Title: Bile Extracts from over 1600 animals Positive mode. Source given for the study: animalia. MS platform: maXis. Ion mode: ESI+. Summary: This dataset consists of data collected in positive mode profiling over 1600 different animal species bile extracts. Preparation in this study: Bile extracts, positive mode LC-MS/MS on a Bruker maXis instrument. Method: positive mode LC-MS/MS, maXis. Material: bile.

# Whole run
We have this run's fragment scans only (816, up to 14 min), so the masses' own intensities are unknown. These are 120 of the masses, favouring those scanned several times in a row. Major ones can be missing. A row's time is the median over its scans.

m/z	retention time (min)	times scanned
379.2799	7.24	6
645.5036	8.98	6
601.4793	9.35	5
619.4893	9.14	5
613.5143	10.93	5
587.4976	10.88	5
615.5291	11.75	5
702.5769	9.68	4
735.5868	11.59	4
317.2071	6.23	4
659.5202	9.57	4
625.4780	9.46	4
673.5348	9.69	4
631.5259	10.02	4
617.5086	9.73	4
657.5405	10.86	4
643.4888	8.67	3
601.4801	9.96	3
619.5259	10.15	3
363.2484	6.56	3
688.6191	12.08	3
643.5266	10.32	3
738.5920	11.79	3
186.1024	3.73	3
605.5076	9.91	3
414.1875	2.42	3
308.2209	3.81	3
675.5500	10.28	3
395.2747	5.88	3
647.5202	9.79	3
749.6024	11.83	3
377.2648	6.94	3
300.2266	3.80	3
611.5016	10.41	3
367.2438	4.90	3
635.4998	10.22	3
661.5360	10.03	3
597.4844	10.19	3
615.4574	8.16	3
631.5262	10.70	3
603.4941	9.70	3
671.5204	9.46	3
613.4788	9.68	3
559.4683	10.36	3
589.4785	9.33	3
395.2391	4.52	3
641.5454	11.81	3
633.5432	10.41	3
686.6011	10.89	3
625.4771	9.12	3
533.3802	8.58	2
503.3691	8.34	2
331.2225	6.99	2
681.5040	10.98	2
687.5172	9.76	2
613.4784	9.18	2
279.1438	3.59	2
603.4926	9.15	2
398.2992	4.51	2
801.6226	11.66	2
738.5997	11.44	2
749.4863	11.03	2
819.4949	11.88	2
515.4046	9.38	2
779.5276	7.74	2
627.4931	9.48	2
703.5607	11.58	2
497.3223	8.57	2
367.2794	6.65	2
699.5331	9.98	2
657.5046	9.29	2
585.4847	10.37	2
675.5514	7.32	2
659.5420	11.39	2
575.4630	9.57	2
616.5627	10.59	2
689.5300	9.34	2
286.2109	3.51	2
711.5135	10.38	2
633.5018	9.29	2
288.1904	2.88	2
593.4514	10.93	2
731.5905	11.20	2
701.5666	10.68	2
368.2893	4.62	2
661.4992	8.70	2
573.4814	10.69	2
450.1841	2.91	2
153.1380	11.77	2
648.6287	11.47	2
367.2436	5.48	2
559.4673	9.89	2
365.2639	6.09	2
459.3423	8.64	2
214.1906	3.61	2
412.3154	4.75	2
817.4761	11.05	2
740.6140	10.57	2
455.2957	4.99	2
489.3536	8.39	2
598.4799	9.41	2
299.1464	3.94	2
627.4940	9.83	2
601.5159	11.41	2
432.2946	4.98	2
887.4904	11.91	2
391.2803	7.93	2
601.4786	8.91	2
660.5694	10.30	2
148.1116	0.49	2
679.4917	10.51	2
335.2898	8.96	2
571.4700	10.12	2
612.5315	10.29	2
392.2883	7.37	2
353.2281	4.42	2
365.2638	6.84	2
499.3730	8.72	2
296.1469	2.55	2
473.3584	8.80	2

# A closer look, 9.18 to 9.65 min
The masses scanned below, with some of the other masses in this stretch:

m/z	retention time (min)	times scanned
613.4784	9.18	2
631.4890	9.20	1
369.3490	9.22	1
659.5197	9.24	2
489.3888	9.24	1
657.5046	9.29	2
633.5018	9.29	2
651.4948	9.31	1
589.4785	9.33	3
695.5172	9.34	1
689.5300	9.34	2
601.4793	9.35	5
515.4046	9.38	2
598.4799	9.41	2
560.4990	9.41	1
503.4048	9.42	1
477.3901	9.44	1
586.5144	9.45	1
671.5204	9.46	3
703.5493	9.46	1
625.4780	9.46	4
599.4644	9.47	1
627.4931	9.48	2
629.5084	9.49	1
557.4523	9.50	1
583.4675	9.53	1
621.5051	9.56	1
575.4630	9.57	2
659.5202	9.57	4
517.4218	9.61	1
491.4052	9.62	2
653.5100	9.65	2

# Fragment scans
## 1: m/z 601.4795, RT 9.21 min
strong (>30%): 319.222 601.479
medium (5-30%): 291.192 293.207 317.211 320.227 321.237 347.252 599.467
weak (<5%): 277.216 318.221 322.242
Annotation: Best ion formula, uncertain: C38H65O5+. A better scan would help confirm this. Much of the strong signal is not assigned to this ion.

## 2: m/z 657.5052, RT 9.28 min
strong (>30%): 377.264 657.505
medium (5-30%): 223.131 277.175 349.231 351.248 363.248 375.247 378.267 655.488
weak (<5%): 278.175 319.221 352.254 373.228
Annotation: Best ion formula, uncertain: C39H70NaO6+.
Fragment ions: 657.505 = C39H70NaO6+ precursor | 377.264 = C21H38NaO4+ | 375.247 = C21H36NaO4+ | 363.248 = C20H36NaO4+ | 351.248 = C19H36NaO4+ | 349.231 = C19H34NaO4+ | 319.221 = C18H32NaO3+ | 277.175 = C15H26NaO3+

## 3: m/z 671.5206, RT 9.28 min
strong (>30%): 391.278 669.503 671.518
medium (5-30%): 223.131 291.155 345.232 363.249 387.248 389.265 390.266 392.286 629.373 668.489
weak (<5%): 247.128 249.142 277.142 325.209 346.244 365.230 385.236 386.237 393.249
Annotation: Best ion formula, uncertain: C40H72NaO6+. This ion alone may not settle the call. Estimated probability 0.75.
Fragment ions: 671.518 = C40H72NaO6+ precursor | 391.278 = C22H40NaO4+ | 387.248 = C22H36NaO4+ | 385.236 = C22H34NaO4+ | 363.249 = C20H36NaO4+ | 291.155 = C15H24NaO4+

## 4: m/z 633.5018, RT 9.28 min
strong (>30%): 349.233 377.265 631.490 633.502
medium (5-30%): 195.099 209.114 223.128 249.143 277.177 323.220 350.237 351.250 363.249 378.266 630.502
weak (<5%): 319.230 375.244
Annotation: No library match. Tentative formulas, best first: C34H69N2O8+ 0.28.

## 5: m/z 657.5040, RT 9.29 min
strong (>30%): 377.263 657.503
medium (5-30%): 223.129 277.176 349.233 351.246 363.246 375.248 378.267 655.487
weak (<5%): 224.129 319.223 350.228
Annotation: Best ion formula, uncertain: C39H70NaO6+.
Fragment ions: 657.503 = C39H70NaO6+ precursor | 377.263 = C21H38NaO4+ | 375.248 = C21H36NaO4+ | 349.233 = C19H34NaO4+ | 319.223 = C18H32NaO3+ | 277.176 = C15H26NaO3+ | 223.129 = C11H20NaO3+

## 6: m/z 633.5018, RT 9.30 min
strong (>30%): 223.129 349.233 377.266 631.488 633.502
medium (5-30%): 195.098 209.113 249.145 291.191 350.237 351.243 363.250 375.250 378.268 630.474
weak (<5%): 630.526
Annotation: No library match. Tentative formulas, best first: C34H69N2O8+ 0.22.

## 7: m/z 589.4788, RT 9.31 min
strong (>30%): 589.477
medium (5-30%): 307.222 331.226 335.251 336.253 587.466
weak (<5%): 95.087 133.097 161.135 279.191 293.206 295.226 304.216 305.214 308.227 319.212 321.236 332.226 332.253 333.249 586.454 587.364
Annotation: Ion formula C35H66NaO5+; adduct and structure open. A better scan would help confirm this.

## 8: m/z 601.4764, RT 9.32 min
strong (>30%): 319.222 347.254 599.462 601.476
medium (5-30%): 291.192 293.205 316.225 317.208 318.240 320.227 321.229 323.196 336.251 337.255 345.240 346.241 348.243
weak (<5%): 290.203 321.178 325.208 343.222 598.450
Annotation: Best ion formula, uncertain: C38H65O5+. A better scan would help confirm this.

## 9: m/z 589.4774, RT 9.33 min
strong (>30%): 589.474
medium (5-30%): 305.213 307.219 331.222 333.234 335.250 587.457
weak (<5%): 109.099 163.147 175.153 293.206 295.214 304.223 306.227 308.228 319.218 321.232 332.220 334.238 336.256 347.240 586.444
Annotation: Ion formula C35H66NaO5+; adduct and structure open. A better scan would help confirm this.

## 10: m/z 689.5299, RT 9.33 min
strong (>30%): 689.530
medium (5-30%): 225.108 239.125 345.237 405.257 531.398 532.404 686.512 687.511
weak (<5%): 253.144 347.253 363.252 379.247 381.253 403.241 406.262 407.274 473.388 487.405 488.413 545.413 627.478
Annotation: Ion formula C40H74NaO7+; adduct and structure open. A better scan would help confirm this. Estimated probability 0.93.
Fragment ions: 689.530 = C40H74NaO7+ precursor | 545.413 = C32H58NaO5+ | 531.398 = C31H56NaO5+ | 405.257 = C22H38NaO5+ | 403.241 = C22H36NaO5+ | 347.253 = C20H36NaO3+ | 345.237 = C20H34NaO3+ | 253.144 = C14H21O4+ | 225.108 = C10H18NaO4+

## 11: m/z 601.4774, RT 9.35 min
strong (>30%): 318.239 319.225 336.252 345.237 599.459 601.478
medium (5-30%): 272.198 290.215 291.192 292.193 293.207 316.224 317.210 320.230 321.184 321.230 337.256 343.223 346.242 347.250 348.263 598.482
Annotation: Best ion formula, uncertain: C38H65O5+. A better scan would help confirm this. Estimated probability 0.78.
Fragment ions: 601.478 = C38H65O5+ precursor | 321.184 = C22H25O2+ | 319.225 = C20H31O3+ | 317.210 = C20H29O3+

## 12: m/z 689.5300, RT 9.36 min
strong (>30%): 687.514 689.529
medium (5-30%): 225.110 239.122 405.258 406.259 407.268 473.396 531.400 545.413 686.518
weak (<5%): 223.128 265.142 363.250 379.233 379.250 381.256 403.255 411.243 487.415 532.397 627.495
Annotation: Ion formula C40H74NaO7+; adduct and structure open. A better scan would help confirm this.

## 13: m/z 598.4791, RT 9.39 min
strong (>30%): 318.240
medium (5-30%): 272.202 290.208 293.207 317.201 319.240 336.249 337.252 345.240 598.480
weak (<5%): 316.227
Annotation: Best ion formula, uncertain: C36H65NNaO4+. This ion alone may not settle the call. Estimated probability 0.86.
Fragment ions: 598.480 = C36H65NNaO4+ precursor | 336.249 = C18H35NNaO3+ | 316.227 = C20H30NO2+ | 293.207 = C16H30NaO3+ | 290.208 = C16H29NNaO2+ | 272.202 = C18H26NO+

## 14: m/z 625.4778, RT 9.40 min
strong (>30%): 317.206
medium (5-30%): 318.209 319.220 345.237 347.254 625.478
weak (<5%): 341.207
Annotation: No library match. Tentative formulas, best first: C35H65N2O7+ 0.26.

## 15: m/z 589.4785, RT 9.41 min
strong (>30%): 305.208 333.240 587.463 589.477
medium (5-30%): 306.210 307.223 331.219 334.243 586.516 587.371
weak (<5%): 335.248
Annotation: Ion formula C35H66NaO5+; adduct and structure open. A better scan would help confirm this.

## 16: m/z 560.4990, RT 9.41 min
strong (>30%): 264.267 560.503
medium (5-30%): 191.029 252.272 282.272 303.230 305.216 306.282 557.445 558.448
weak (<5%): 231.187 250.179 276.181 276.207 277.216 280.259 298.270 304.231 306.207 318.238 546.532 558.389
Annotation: A weak lead: Cer 34:1;O2, C34H67NO3, [M+Na]+. This ion alone may not settle the call. Estimated probability 0.52.
Fragment ions: 560.503 = C34H67NNaO3+ precursor | 318.238 = C18H33NNaO2+ | 280.259 = C16H35NNaO+ | 277.216 = C18H29O2+

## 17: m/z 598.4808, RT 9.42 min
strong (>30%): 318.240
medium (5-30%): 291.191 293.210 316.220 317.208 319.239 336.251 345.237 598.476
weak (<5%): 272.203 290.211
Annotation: Best ion formula, uncertain: C36H65NNaO4+. This ion alone may not settle the call. Estimated probability 0.77.
Fragment ions: 598.476 = C36H65NNaO4+ precursor | 345.237 = C20H34NaO3+ | 291.191 = C16H28NaO3+

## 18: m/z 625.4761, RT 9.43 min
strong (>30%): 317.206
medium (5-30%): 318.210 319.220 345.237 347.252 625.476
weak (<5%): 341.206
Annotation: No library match. Tentative formulas, best first: C35H65N2O7+ 0.20.

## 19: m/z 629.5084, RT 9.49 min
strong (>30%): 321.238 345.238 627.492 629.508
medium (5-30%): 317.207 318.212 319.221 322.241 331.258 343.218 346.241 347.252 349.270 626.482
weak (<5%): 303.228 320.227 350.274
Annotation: Best ion formula, uncertain: C38H70NaO5+. A better scan would help confirm this. Estimated probability 0.68.
Fragment ions: 629.508 = C38H70NaO5+ precursor | 349.270 = C20H38NaO3+ | 347.252 = C20H36NaO3+ | 345.238 = C20H34NaO3+ | 331.258 = C20H36NaO2+ | 321.238 = C18H34NaO3+ | 319.221 = C18H32NaO3+ | 317.207 = C18H30NaO3+ | 303.228 = C18H32NaO2+

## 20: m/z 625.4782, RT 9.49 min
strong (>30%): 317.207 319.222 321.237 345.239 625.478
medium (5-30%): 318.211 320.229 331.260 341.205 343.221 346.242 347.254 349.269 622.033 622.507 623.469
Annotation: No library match. Tentative formulas, best first: C35H65N2O7+ 0.22.

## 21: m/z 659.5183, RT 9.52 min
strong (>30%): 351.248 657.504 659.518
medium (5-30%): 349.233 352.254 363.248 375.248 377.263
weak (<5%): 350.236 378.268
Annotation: Best ion formula, uncertain: C39H72NaO6+.
Fragment ions: 659.518 = C39H72NaO6+ precursor | 377.263 = C21H38NaO4+ | 375.248 = C21H36NaO4+ | 363.248 = C20H36NaO4+ | 351.248 = C19H36NaO4+

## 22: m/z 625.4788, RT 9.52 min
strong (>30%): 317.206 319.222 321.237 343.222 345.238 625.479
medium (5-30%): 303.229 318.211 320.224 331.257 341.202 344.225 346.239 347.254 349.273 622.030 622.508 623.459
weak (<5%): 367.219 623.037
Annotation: Best ion formula, uncertain: C38H66NaO5+. This ion alone may not settle the call. Estimated probability 0.65.
Fragment ions: 625.479 = C38H66NaO5+ precursor | 347.254 = C20H36NaO3+ | 345.238 = C20H34NaO3+ | 343.222 = C20H32NaO3+ | 331.257 = C20H36NaO2+ | 321.237 = C18H34NaO3+ | 319.222 = C18H32NaO3+ | 317.206 = C18H30NaO3+

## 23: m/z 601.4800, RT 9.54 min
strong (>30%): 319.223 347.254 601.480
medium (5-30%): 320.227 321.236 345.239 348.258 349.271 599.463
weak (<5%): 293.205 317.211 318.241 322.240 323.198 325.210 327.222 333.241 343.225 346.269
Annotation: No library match. Tentative formulas, best first: C33H65N2O7+ 0.08.

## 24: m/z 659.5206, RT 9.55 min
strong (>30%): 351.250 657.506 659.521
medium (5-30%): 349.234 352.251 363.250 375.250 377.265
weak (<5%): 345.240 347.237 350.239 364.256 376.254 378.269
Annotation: Best ion formula, uncertain: C39H72NaO6+. A better scan would help confirm this. Estimated probability 0.74.
Fragment ions: 659.521 = C39H72NaO6+ precursor | 375.250 = C21H36NaO4+

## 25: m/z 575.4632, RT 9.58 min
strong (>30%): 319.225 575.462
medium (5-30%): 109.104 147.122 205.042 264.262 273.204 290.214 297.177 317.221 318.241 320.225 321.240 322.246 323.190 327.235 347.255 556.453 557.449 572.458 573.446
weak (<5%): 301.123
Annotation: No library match. No formula scored well. Mass differences fit H2O to 557.449.

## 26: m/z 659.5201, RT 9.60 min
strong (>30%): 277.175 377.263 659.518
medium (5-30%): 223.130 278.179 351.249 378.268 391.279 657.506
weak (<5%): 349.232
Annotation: Best ion formula, uncertain: C39H72NaO6+.
Fragment ions: 659.518 = C39H72NaO6+ precursor | 391.279 = C22H40NaO4+ | 377.263 = C21H38NaO4+ | 349.232 = C19H34NaO4+ | 277.175 = C15H26NaO3+ | 223.130 = C11H20NaO3+

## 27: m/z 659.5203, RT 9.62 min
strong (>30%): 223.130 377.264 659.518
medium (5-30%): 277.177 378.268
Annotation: Best ion formula, uncertain: C39H72NaO6+.
Fragment ions: 659.518 = C39H72NaO6+ precursor | 377.264 = C21H38NaO4+ | 223.130 = C11H20NaO3+

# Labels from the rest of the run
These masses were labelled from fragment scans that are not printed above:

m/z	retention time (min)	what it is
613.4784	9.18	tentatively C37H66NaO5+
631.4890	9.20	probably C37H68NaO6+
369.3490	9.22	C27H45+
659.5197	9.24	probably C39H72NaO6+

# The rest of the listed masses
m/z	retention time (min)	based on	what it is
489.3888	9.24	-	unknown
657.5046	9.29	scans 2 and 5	tentatively C39H70NaO6+
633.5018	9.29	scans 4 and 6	unknown
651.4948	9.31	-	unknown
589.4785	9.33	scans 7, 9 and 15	probably C35H66NaO5+
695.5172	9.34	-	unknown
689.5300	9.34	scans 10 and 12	probably C40H74NaO7+
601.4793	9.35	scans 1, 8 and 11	tentatively C38H65O5+ (the spectrum may be mixed)
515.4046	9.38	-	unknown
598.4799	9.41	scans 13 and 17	tentatively C36H65NNaO4+
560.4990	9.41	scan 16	tentatively Cer 34:1;O2, C34H67NO3 [M+Na]+
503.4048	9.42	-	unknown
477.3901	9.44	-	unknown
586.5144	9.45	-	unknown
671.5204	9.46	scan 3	tentatively C40H72NaO6+
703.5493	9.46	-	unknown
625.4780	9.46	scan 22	tentatively C38H66NaO5+
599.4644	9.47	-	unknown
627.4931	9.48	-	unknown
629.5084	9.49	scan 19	tentatively C38H70NaO5+
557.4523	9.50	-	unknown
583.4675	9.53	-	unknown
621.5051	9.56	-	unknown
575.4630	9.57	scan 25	unknown
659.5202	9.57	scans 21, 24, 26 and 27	tentatively C39H72NaO6+
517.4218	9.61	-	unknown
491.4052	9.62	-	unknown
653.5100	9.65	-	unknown